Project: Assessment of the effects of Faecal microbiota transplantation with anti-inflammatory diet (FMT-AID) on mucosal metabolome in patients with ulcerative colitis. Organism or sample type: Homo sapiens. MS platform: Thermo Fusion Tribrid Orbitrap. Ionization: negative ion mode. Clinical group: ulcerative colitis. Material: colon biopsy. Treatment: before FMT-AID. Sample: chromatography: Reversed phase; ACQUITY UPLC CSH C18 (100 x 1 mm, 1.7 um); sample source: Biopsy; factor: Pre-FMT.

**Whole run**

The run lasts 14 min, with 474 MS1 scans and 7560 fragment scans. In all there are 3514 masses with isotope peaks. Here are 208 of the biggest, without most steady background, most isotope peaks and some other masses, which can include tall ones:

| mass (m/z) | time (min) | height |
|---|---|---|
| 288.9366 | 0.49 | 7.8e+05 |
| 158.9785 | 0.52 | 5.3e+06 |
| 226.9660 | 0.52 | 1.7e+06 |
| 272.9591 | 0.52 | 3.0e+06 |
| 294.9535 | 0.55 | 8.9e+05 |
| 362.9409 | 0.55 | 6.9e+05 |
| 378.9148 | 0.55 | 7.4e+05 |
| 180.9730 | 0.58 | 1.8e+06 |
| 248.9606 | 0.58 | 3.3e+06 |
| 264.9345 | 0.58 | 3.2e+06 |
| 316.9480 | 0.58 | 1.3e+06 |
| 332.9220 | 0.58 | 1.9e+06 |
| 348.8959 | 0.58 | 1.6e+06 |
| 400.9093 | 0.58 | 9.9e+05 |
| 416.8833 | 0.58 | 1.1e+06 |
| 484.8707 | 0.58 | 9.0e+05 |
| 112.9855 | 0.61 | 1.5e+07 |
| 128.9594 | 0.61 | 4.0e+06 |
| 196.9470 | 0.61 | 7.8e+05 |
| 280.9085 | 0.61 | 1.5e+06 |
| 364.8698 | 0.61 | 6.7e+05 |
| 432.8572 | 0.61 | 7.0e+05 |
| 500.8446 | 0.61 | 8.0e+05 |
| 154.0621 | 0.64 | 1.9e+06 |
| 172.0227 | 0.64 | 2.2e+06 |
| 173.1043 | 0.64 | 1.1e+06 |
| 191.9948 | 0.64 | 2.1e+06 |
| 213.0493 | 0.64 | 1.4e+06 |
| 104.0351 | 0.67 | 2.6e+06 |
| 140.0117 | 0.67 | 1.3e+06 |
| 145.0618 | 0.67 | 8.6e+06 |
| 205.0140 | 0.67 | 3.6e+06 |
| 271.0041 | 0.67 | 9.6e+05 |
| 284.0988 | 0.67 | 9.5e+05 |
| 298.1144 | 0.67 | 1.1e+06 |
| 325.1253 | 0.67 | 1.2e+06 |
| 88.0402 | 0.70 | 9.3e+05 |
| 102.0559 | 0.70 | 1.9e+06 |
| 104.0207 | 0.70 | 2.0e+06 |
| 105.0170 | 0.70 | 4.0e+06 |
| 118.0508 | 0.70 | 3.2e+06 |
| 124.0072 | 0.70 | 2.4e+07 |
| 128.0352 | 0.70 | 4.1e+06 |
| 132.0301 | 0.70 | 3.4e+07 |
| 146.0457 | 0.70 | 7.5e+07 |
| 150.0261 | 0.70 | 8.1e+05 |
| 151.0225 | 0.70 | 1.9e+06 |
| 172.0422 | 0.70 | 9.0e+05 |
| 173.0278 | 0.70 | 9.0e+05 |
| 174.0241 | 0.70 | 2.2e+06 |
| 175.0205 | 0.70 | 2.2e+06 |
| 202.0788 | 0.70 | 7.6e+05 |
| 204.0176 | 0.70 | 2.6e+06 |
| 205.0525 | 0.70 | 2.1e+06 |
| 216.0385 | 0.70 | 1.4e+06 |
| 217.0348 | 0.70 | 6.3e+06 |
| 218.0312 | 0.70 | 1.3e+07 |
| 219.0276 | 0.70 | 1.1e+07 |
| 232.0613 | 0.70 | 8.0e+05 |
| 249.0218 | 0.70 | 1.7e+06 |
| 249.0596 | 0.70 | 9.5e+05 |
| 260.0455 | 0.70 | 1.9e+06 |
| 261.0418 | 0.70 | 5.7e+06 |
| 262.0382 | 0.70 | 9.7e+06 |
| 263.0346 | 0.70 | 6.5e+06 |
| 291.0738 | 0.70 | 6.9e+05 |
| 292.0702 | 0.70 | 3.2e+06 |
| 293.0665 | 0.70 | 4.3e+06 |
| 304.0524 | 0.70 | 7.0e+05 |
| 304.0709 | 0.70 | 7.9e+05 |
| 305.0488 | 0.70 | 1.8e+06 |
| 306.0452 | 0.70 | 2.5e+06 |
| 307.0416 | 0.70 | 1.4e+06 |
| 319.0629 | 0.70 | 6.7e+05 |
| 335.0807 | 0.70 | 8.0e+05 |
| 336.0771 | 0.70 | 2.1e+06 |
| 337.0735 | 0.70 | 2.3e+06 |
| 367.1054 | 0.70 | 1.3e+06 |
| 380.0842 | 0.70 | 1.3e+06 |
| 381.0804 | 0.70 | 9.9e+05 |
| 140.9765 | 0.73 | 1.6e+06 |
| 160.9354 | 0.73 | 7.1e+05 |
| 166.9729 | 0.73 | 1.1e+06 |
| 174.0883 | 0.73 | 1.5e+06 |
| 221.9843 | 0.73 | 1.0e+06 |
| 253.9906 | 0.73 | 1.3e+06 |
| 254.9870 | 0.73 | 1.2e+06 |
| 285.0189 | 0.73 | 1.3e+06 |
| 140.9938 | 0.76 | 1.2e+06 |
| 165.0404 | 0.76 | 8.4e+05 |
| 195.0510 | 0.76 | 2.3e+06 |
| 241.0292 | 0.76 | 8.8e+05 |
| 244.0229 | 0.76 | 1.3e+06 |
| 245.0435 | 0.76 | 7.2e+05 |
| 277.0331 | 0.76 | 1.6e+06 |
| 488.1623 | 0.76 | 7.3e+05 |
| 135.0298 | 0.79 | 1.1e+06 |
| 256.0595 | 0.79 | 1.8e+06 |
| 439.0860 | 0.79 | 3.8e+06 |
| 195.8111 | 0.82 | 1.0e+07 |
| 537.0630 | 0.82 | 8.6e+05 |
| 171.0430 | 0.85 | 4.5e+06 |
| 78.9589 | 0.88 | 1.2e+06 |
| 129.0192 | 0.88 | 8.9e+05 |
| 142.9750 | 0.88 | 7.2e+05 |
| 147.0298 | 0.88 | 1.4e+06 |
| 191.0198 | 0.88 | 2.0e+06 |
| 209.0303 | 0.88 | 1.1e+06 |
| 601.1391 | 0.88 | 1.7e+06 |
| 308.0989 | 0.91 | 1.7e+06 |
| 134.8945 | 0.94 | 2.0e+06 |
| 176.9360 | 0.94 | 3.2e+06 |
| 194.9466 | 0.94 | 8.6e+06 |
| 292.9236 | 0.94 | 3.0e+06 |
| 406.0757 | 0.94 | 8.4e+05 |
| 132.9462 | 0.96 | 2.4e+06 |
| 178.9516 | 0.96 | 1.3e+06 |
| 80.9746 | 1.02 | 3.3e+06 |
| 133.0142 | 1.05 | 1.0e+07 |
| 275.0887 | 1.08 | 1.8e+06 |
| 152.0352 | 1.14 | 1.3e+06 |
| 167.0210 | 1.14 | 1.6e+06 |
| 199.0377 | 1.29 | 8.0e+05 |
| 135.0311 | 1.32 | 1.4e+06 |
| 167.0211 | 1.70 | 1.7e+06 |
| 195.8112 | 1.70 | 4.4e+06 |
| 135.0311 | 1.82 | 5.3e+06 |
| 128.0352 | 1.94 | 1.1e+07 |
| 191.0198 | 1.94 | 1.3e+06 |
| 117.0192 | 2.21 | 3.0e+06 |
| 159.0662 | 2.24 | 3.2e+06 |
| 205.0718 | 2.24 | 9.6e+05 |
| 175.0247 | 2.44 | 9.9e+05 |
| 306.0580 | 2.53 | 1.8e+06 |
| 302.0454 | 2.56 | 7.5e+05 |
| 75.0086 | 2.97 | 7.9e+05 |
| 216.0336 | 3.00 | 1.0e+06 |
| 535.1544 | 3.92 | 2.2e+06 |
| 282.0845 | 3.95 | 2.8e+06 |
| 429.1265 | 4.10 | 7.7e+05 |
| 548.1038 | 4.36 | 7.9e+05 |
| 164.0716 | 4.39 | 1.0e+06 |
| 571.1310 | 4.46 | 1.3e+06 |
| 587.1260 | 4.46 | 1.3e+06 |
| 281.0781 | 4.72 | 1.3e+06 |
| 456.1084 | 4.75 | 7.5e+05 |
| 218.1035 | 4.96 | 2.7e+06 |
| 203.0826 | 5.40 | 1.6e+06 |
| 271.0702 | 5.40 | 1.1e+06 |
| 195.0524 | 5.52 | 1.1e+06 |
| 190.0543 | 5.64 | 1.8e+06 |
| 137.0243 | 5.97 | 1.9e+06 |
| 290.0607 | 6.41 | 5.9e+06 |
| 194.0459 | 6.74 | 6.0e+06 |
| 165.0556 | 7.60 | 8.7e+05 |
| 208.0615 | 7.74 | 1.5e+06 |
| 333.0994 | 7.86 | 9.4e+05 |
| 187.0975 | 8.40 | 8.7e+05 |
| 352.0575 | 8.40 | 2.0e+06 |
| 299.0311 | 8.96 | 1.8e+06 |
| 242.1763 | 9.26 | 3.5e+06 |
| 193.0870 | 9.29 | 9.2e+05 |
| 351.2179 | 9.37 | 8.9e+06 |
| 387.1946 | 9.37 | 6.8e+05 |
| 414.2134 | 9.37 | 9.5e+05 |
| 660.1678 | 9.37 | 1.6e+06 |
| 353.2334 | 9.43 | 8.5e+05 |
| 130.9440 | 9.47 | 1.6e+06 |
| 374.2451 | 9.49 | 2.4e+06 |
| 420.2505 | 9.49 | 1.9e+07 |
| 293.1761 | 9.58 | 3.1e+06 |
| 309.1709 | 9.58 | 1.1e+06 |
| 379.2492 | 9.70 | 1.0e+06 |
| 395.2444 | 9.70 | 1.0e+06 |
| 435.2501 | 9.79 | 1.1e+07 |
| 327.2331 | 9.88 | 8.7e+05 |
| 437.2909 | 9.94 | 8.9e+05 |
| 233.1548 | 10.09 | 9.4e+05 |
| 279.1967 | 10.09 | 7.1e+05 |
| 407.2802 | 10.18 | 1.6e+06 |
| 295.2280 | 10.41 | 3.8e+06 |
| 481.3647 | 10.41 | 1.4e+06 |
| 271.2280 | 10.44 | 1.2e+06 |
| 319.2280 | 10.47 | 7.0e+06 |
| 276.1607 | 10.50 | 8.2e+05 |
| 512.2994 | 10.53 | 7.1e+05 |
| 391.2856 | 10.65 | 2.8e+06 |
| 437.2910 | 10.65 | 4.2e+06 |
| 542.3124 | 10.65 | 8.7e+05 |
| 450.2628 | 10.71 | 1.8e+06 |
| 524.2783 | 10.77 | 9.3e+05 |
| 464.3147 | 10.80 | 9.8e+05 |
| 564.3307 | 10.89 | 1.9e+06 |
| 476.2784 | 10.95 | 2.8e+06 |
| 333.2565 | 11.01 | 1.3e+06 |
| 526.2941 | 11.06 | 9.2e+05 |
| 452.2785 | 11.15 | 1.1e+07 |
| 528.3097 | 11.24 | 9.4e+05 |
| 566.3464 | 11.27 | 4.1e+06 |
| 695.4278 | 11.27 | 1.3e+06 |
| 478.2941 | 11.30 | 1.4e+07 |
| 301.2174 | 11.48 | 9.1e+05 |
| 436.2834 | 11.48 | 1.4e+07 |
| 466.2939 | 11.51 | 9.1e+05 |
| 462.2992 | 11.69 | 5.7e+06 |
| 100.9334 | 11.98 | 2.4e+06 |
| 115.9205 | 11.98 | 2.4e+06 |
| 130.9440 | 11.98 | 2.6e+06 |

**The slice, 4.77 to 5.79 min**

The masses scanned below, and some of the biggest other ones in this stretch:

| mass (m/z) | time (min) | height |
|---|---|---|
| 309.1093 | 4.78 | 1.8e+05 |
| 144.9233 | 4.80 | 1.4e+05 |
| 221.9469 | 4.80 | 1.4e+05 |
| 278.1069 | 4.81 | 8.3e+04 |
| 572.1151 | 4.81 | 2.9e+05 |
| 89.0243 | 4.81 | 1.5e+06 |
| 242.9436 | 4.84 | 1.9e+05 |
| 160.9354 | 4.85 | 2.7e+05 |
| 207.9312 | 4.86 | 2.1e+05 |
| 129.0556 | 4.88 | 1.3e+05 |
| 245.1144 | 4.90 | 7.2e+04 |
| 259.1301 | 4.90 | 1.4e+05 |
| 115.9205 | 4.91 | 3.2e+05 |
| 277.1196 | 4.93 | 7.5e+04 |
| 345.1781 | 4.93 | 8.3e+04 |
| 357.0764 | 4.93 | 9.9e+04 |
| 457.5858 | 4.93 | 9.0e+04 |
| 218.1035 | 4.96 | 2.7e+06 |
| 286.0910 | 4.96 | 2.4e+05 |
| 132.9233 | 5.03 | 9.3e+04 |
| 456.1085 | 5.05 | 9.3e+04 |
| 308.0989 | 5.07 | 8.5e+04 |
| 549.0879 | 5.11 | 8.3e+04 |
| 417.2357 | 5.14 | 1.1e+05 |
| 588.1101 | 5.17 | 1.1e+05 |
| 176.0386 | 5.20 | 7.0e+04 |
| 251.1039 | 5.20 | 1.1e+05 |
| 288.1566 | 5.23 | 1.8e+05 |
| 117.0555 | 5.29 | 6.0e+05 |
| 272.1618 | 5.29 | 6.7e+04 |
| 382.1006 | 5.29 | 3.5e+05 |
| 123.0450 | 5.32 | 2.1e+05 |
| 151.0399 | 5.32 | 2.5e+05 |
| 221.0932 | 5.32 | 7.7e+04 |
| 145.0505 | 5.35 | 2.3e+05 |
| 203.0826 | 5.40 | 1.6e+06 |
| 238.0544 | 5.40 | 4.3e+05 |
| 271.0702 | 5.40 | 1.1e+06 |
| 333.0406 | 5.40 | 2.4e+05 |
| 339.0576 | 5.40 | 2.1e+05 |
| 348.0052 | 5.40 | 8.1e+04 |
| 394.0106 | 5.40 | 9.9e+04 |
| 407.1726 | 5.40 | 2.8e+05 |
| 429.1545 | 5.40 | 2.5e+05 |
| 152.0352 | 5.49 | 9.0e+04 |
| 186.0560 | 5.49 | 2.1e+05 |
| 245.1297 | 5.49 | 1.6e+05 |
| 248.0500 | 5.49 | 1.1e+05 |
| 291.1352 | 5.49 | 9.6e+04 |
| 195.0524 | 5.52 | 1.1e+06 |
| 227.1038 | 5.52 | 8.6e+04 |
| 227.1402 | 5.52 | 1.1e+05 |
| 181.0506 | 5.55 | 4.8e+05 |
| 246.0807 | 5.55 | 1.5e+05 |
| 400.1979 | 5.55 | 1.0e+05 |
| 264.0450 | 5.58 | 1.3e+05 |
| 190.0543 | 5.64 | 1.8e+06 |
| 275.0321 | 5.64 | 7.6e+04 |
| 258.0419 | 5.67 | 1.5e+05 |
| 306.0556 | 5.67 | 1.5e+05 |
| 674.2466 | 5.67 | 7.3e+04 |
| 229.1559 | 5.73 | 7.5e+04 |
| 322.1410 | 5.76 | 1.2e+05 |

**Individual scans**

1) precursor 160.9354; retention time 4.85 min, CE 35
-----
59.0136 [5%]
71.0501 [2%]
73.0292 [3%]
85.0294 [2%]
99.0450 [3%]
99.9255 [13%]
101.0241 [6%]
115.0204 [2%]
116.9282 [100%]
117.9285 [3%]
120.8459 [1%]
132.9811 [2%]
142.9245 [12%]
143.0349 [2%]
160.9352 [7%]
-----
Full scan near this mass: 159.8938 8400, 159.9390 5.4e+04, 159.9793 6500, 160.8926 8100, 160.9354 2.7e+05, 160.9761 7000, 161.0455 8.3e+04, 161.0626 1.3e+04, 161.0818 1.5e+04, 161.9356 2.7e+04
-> Reads as inorganic or metal-containing ion. Estimated probability 0.80.

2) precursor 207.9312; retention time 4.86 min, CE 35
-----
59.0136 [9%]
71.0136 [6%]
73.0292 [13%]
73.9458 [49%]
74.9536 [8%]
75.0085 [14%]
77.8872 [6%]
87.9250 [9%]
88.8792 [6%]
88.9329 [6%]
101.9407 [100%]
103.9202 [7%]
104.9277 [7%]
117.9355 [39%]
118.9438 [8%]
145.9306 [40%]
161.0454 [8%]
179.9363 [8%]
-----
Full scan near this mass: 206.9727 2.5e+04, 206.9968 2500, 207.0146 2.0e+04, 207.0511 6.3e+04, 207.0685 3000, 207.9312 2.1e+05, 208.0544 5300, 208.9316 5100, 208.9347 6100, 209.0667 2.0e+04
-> Reads as inorganic or metal-containing ion. Estimated probability 0.80.

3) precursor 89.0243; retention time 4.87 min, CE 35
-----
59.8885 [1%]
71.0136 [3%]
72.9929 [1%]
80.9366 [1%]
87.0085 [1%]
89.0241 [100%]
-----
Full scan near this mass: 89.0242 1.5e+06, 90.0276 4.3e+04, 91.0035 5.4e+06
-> Mass differences fit H2O to 71.0136. Ion C3H5O3-, likely [M-H]- of C3H6O3; structure open. Estimated probability 0.78.
Candidates for C3H6O3 [M-H]-, with the chance of each: Dihydroxyacetone, O=C(CO)CO, p=0.36 | Lactic acid, CC(O)C(=O)O, p=0.10 | 1,1-dihydroxypropan-2-one, CC(=O)C(O)O, p=0.04 | not listed, p=0.50

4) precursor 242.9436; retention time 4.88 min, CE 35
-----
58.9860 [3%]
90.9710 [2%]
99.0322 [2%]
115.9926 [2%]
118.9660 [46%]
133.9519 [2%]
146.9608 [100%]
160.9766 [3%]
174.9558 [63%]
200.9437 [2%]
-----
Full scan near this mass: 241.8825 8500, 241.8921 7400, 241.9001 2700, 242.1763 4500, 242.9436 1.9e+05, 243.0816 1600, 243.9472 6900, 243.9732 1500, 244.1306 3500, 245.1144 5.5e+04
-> Reads as inorganic or metal-containing ion. Estimated probability 0.80.

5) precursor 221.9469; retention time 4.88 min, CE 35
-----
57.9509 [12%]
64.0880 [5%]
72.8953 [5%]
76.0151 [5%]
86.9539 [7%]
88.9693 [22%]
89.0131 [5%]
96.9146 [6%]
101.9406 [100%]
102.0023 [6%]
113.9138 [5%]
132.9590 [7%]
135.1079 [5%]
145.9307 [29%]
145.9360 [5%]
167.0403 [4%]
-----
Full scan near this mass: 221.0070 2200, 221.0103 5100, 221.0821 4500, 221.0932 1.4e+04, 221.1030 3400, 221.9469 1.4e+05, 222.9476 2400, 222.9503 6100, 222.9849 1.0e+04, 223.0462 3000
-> Reads as inorganic or metal-containing ion. Estimated probability 0.80.

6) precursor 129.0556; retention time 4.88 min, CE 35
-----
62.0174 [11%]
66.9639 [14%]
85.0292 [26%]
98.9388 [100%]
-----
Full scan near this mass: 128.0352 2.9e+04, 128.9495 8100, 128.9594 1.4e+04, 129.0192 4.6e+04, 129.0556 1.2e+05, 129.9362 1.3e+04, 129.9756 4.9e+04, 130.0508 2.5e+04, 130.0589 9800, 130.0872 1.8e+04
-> Tentative composition C6H9O3-. Much of the strong signal is not assigned to this ion.

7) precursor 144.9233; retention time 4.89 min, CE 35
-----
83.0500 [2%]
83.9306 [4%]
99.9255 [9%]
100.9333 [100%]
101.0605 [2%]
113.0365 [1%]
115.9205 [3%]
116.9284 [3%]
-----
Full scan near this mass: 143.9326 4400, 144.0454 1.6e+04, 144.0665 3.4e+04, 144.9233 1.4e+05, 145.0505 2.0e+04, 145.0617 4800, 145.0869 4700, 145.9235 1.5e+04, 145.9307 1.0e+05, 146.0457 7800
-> Reads as inorganic or metal-containing ion. Estimated probability 0.80.

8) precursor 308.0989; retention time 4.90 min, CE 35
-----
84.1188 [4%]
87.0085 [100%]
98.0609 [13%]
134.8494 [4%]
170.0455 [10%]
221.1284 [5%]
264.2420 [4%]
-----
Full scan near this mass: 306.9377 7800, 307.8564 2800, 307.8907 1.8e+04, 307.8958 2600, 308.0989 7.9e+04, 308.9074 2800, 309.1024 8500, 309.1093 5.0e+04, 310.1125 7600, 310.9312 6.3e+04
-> [M-H]- of C11H19NO9; best candidate, uncertain: N-acetylneuraminate, CC(=O)NC1C(O)CC(O)(C(=O)O)OC1C(O)C(O)CO. Estimated probability 0.52.
Candidates for C11H19NO9 [M-H]-, with the chance of each: N-acetylneuraminate, CC(=O)NC1C(O)CC(O)(C(=O)O)OC1C(O)C(O)CO, p=0.52 | Aceneuramic acid, CC(=O)NC(C(O)CC(=O)C(=O)O)C(O)C(O)C(O)CO, p=0.08 | not listed, p=0.40

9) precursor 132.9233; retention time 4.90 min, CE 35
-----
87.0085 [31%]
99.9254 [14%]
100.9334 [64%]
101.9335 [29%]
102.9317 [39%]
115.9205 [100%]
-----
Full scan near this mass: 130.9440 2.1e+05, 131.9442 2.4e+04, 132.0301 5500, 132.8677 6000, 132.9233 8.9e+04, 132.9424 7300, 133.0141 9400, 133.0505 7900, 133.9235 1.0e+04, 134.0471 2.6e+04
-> Reads as inorganic or metal-containing ion. Estimated probability 0.80.

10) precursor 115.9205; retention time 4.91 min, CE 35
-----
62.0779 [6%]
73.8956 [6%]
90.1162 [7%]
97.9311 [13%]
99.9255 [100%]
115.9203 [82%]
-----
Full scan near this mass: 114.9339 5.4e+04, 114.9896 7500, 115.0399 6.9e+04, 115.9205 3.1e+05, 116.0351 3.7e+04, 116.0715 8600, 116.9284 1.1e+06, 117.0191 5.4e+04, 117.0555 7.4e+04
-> Reads as inorganic or metal-containing ion. Estimated probability 0.65.

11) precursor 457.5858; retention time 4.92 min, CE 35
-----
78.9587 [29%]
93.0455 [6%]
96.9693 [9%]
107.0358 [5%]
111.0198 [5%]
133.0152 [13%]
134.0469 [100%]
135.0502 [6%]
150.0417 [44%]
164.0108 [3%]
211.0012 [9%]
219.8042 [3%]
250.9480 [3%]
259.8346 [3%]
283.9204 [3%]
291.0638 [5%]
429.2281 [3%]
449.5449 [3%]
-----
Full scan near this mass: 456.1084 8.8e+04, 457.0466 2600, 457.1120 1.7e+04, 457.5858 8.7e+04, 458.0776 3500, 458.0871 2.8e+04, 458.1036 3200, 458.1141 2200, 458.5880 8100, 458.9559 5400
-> No confident formula. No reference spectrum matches.

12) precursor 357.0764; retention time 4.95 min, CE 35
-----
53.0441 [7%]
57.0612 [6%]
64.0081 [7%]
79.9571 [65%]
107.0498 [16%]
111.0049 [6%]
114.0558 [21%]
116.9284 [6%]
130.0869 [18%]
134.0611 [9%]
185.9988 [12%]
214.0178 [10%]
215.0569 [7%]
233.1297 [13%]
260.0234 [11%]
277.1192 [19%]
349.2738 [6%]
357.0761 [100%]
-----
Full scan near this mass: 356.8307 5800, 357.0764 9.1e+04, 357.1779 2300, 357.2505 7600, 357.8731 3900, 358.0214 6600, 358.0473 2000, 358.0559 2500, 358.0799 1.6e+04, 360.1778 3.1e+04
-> Ion C14H17N2O7S-, likely [M-H]- of C14H18N2O7S; structure open. Estimated probability 0.95.
Candidates for C14H18N2O7S [M-H]-, with the chance of each: NC(Cc1ccc(OS(=O)(=O)O)cc1)C(=O)N1CCCC1C(=O)O (in silico), p=0.19 | not listed, p=0.81

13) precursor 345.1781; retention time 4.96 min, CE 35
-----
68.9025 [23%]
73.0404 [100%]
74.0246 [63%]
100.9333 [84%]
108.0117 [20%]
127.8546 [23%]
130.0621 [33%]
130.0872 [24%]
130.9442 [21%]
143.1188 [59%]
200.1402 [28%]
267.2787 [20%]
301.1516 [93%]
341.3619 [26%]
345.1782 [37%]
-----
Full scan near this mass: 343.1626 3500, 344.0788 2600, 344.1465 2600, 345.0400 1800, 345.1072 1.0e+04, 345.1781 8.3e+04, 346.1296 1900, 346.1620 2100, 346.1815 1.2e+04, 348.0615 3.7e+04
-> Ion C14H25N4O6-, likely [M-H]- of C14H26N4O6; structure open. Estimated probability 0.93.

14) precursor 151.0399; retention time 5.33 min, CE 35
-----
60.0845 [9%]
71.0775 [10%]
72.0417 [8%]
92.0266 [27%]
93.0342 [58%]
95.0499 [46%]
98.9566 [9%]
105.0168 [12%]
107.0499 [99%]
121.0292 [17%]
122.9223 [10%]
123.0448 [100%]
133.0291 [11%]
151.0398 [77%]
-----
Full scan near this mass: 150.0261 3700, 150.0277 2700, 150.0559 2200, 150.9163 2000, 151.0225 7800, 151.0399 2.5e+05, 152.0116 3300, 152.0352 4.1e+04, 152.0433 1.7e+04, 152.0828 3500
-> Ion C8H7O3-, likely [M-H]- of C8H8O3; structure open. Estimated probability 0.96.
Candidates for C8H8O3 [M-H]-, with the chance of each: O=C(c1ccccc1)C(O)O, p=0.13 | 2,3-dihydro-1-benzofuran-2,3-diol, OC1Oc2ccccc2C1O, p=0.06 | 3H-2-benzofuran-1,1-diol, OC1(O)OCc2ccccc21, p=0.05 | not listed, p=0.76

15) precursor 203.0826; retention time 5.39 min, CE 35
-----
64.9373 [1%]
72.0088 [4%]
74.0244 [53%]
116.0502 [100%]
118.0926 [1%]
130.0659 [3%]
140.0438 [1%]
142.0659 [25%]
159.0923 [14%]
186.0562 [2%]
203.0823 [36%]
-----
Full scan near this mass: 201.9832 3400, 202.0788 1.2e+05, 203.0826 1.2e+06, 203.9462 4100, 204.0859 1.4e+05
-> C11H12N2O2, seen as [M-H]-. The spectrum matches Tryptophan, NC(Cc1c[nH]c2ccccc12)C(=O)O (MSI level 2).

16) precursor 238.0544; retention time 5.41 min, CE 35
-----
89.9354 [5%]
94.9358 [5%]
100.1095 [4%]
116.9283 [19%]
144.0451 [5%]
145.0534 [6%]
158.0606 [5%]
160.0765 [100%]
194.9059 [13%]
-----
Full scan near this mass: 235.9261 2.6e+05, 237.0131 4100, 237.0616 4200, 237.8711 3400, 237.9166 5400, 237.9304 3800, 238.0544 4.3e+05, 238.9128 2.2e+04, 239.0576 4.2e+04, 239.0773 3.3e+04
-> Ion C11H12NO3S-, likely [M-H]- of C11H13NO3S; structure open. Estimated probability 0.98.

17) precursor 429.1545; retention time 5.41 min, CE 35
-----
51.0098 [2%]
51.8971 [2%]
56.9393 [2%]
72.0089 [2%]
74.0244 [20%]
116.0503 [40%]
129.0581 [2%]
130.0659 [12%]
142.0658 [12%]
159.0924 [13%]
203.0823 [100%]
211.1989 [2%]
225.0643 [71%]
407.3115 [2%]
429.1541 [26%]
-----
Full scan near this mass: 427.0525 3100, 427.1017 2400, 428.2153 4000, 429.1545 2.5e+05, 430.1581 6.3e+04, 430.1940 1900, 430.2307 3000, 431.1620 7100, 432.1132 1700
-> Comes out with scan 15, and the two masses fit one molecule, C11H12N2O2, as [M-H]- there and [2M+Na-2H]- here. So this ion is probably C22H22N4NaO4-.

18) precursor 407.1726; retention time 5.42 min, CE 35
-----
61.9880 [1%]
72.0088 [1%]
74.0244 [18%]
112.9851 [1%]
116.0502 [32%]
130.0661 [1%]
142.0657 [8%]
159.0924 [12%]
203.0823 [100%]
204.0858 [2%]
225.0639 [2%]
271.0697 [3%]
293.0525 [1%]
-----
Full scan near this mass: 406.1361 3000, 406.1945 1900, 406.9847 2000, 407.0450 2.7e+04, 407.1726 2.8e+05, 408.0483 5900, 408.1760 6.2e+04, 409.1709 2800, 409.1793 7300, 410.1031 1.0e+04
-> Appears at about the same time as scan 15, and together they fit one molecule, C11H12N2O2, as [M-H]- there and [2M-H]- here. That would make the ion C22H23N4O4-.

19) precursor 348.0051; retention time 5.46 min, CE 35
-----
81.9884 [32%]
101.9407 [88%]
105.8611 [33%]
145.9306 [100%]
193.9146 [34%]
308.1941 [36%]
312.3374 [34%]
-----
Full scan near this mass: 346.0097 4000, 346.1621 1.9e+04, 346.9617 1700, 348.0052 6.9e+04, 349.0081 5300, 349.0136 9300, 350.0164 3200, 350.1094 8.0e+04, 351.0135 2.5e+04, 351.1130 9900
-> Reads as inorganic or metal-containing ion. Estimated probability 0.65.

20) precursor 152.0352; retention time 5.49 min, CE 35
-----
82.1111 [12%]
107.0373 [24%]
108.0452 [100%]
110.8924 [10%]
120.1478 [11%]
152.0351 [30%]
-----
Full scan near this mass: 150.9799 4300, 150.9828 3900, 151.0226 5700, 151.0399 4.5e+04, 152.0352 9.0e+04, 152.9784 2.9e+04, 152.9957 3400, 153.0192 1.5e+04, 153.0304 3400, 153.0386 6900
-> Ion C7H6NO3-, likely [M-H]- of C7H7NO3; structure open. Estimated probability 0.99.

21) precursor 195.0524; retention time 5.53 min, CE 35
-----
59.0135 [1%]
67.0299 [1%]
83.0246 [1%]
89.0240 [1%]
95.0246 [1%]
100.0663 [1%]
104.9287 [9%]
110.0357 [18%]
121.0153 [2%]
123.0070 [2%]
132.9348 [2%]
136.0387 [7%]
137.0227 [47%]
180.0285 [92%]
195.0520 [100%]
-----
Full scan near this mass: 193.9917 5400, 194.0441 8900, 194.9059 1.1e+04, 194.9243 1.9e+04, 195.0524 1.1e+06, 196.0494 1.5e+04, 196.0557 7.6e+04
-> Ion formula C7H7N4O3-; adduct and structure open. Estimated probability 0.99.

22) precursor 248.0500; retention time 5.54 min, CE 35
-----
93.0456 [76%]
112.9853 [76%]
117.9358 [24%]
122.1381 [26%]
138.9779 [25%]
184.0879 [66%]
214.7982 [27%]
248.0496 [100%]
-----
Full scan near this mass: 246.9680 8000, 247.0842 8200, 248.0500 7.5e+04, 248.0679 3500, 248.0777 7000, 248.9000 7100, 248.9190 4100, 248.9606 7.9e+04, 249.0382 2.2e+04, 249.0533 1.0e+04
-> Ion formula C11H10N3O2S-; adduct and structure open.

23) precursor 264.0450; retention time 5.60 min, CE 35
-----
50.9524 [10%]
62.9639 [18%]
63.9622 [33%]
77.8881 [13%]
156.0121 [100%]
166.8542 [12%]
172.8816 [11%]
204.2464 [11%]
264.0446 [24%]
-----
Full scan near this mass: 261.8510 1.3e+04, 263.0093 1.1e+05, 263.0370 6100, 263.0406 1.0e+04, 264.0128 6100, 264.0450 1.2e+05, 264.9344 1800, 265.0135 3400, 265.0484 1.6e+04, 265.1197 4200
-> [M-H]- of C11H11N3O3S; best candidate, uncertain: 5-Hydroxysulfapyridine, Nc1ccc(S(=O)(=O)Nc2ccc(O)cn2)cc1. Estimated probability 0.57.
Candidates for C11H11N3O3S [M-H]-, with the chance of each: 5-Hydroxysulfapyridine, Nc1ccc(S(=O)(=O)Nc2ccc(O)cn2)cc1, p=0.57 | not listed, p=0.43

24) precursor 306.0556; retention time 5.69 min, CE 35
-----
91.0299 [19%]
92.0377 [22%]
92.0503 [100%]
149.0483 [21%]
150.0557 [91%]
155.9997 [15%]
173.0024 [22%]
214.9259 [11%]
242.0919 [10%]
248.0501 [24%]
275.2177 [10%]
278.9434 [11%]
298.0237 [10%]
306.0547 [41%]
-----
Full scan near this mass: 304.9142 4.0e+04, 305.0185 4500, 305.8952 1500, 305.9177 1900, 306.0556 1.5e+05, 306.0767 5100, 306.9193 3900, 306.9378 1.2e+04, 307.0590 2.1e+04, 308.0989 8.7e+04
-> Ion C13H12N3O4S-, likely [M-H]- of C13H13N3O4S; structure open. Estimated probability 0.87.
Candidates for C13H13N3O4S [M-H]-, with the chance of each: O=C(CO)Nc1ccc(S(=O)(=O)Nc2ccccn2)cc1 (in silico), p=0.17 | not listed, p=0.83

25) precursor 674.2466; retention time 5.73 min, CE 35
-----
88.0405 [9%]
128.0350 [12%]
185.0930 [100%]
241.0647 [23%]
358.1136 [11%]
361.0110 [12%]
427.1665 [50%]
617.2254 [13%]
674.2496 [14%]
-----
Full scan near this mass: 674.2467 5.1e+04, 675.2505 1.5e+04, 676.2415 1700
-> No confident formula. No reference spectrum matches.

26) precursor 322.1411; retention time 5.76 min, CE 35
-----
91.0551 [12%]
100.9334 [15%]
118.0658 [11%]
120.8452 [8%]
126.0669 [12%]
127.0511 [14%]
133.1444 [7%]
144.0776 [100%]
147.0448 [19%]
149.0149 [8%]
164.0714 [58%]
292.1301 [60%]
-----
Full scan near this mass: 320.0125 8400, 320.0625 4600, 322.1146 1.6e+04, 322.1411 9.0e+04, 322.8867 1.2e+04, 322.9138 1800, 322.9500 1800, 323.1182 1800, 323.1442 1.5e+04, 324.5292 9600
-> Ion C15H20N3O5-, likely [M-H]- of C15H21N3O5; structure open. Estimated probability 0.98. Class: Polypeptides.
Candidates for C15H21N3O5 [M-H]-, with the chance of each: Ala-Ser-Phe, CC(N)C(=O)NC(CO)C(=O)NC(Cc1ccccc1)C(=O)O, p=0.48 | Ser-Ala-Phe, CC(NC(=O)C(N)CO)C(=O)NC(Cc1ccccc1)C(=O)O, p=0.05 | not listed, p=0.47

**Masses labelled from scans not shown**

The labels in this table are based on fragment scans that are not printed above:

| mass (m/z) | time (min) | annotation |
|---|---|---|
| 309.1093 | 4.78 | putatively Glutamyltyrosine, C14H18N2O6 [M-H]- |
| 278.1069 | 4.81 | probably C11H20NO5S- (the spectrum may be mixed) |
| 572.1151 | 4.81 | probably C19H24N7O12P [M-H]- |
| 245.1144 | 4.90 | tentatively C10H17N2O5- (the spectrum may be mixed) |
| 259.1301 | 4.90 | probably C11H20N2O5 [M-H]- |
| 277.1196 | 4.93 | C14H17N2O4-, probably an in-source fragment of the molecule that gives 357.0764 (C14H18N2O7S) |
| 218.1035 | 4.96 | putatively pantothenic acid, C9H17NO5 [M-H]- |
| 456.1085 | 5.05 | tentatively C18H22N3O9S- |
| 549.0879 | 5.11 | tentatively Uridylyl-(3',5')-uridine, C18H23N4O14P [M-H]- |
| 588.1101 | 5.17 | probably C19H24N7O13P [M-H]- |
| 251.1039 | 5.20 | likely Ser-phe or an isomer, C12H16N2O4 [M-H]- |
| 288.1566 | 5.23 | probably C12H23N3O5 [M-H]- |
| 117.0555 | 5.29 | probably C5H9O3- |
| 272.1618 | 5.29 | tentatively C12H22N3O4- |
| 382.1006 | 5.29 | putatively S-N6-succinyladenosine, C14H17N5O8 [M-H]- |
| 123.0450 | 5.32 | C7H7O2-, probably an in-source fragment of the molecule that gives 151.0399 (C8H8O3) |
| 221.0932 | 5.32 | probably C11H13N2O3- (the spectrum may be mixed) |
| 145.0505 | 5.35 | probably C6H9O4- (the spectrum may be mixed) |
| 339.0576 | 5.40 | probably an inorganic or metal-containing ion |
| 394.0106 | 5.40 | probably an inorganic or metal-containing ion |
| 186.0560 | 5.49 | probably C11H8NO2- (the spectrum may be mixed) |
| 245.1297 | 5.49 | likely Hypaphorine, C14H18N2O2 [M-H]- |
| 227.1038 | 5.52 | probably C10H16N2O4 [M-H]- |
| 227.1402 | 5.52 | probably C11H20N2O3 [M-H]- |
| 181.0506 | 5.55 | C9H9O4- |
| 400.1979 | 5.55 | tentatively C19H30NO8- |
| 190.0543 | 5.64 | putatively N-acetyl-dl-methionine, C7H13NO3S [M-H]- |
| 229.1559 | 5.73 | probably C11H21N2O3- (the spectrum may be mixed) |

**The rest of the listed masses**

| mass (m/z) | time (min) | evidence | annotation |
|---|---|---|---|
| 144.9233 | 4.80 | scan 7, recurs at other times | probably an inorganic or metal-containing ion (perhaps background, or a peak's tail) |
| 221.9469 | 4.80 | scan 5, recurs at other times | probably an inorganic or metal-containing ion (perhaps background, or a peak's tail) |
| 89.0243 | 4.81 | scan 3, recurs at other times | probably C3H6O3 [M-H]- (perhaps background, or a peak's tail) |
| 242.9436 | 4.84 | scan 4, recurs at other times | probably an inorganic or metal-containing ion (perhaps background, or a peak's tail) |
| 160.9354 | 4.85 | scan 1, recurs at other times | probably an inorganic or metal-containing ion (perhaps background, or a peak's tail) |
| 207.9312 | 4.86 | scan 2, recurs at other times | probably an inorganic or metal-containing ion (perhaps background, or a peak's tail) |
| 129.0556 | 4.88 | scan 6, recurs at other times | tentatively C6H9O3- (the spectrum may be mixed) (perhaps background, or a peak's tail) |
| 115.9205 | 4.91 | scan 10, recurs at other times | probably an inorganic or metal-containing ion (perhaps background, or a peak's tail) |
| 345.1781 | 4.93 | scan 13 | probably C14H26N4O6 [M-H]- |
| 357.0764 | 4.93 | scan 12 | probably C14H18N2O7S [M-H]- |
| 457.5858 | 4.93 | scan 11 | not assigned |
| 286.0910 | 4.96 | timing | probably [M-H+HCOONa]- of the molecule that gives 218.1035 (putatively pantothenic acid) |
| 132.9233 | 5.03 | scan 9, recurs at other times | probably an inorganic or metal-containing ion (perhaps background, or a peak's tail) |
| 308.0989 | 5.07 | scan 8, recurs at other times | tentatively N-acetylneuraminate, C11H19NO9 [M-H]- (perhaps background, or a peak's tail) |
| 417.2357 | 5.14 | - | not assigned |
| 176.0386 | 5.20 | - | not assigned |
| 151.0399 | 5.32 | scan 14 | probably C8H8O3 [M-H]- |
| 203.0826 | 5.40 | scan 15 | putatively Tryptophan, C11H12N2O2 [M-H]- |
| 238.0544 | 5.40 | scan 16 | probably C11H13NO3S [M-H]- |
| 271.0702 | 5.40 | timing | probably [M-H+HCOONa]- of the molecule that gives 203.0826 (putatively Tryptophan) |
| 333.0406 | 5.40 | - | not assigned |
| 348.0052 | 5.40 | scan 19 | probably an inorganic or metal-containing ion |
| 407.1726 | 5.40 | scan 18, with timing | probably [2M-H]- of the molecule that gives 203.0826 (putatively Tryptophan) |
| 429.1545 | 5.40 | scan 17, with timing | probably [2M+Na-2H]- of the molecule that gives 203.0826 (putatively Tryptophan) |
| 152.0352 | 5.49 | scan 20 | probably C7H7NO3 [M-H]- |
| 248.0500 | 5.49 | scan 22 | probably C11H10N3O2S- |
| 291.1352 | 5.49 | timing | probably [M+HCOO]- of the molecule that gives 245.1297 (likely Hypaphorine) |
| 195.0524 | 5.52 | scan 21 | C7H7N4O3- |
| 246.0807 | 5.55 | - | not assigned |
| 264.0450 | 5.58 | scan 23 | tentatively 5-Hydroxysulfapyridine, C11H11N3O3S [M-H]- |
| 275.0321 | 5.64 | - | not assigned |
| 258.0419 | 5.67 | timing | probably [M-H+HCOONa]- of the molecule that gives 190.0543 (putatively N-acetyl-dl-methionine) |
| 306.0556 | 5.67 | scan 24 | probably C13H13N3O4S [M-H]- |
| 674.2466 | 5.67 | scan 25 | not assigned |
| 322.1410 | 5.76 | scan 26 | probably C15H21N3O5 [M-H]- |

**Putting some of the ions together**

- At 4.93 min, 2 masses probably come from one molecule, C14H18N2O7S: 357.0764 [M-H]- and 277.1196 fragment.
- At 4.96 min, 2 masses probably come from one molecule, putatively pantothenic acid (C9H17NO5): 218.1035 [M-H]- and 286.0910 [M-H+HCOONa]-.
- At 5.32 min, 2 masses probably come from one molecule, C8H8O3: 151.0399 [M-H]- and 123.0450 fragment.
- At 5.40 min, 4 masses probably come from one molecule, putatively Tryptophan (C11H12N2O2): 203.0826 [M-H]-, 271.0702 [M-H+HCOONa]-, 407.1726 [2M-H]- and 429.1545 [2M+Na-2H]-.
- At 5.49 min, 2 masses probably come from one molecule, likely Hypaphorine (C14H18N2O2): 245.1297 [M-H]- and 291.1352 [M+HCOO]-.
- At 5.64 min, 2 masses probably come from one molecule, putatively N-acetyl-dl-methionine (C7H13NO3S): 190.0543 [M-H]- and 258.0419 [M-H+HCOONa]-.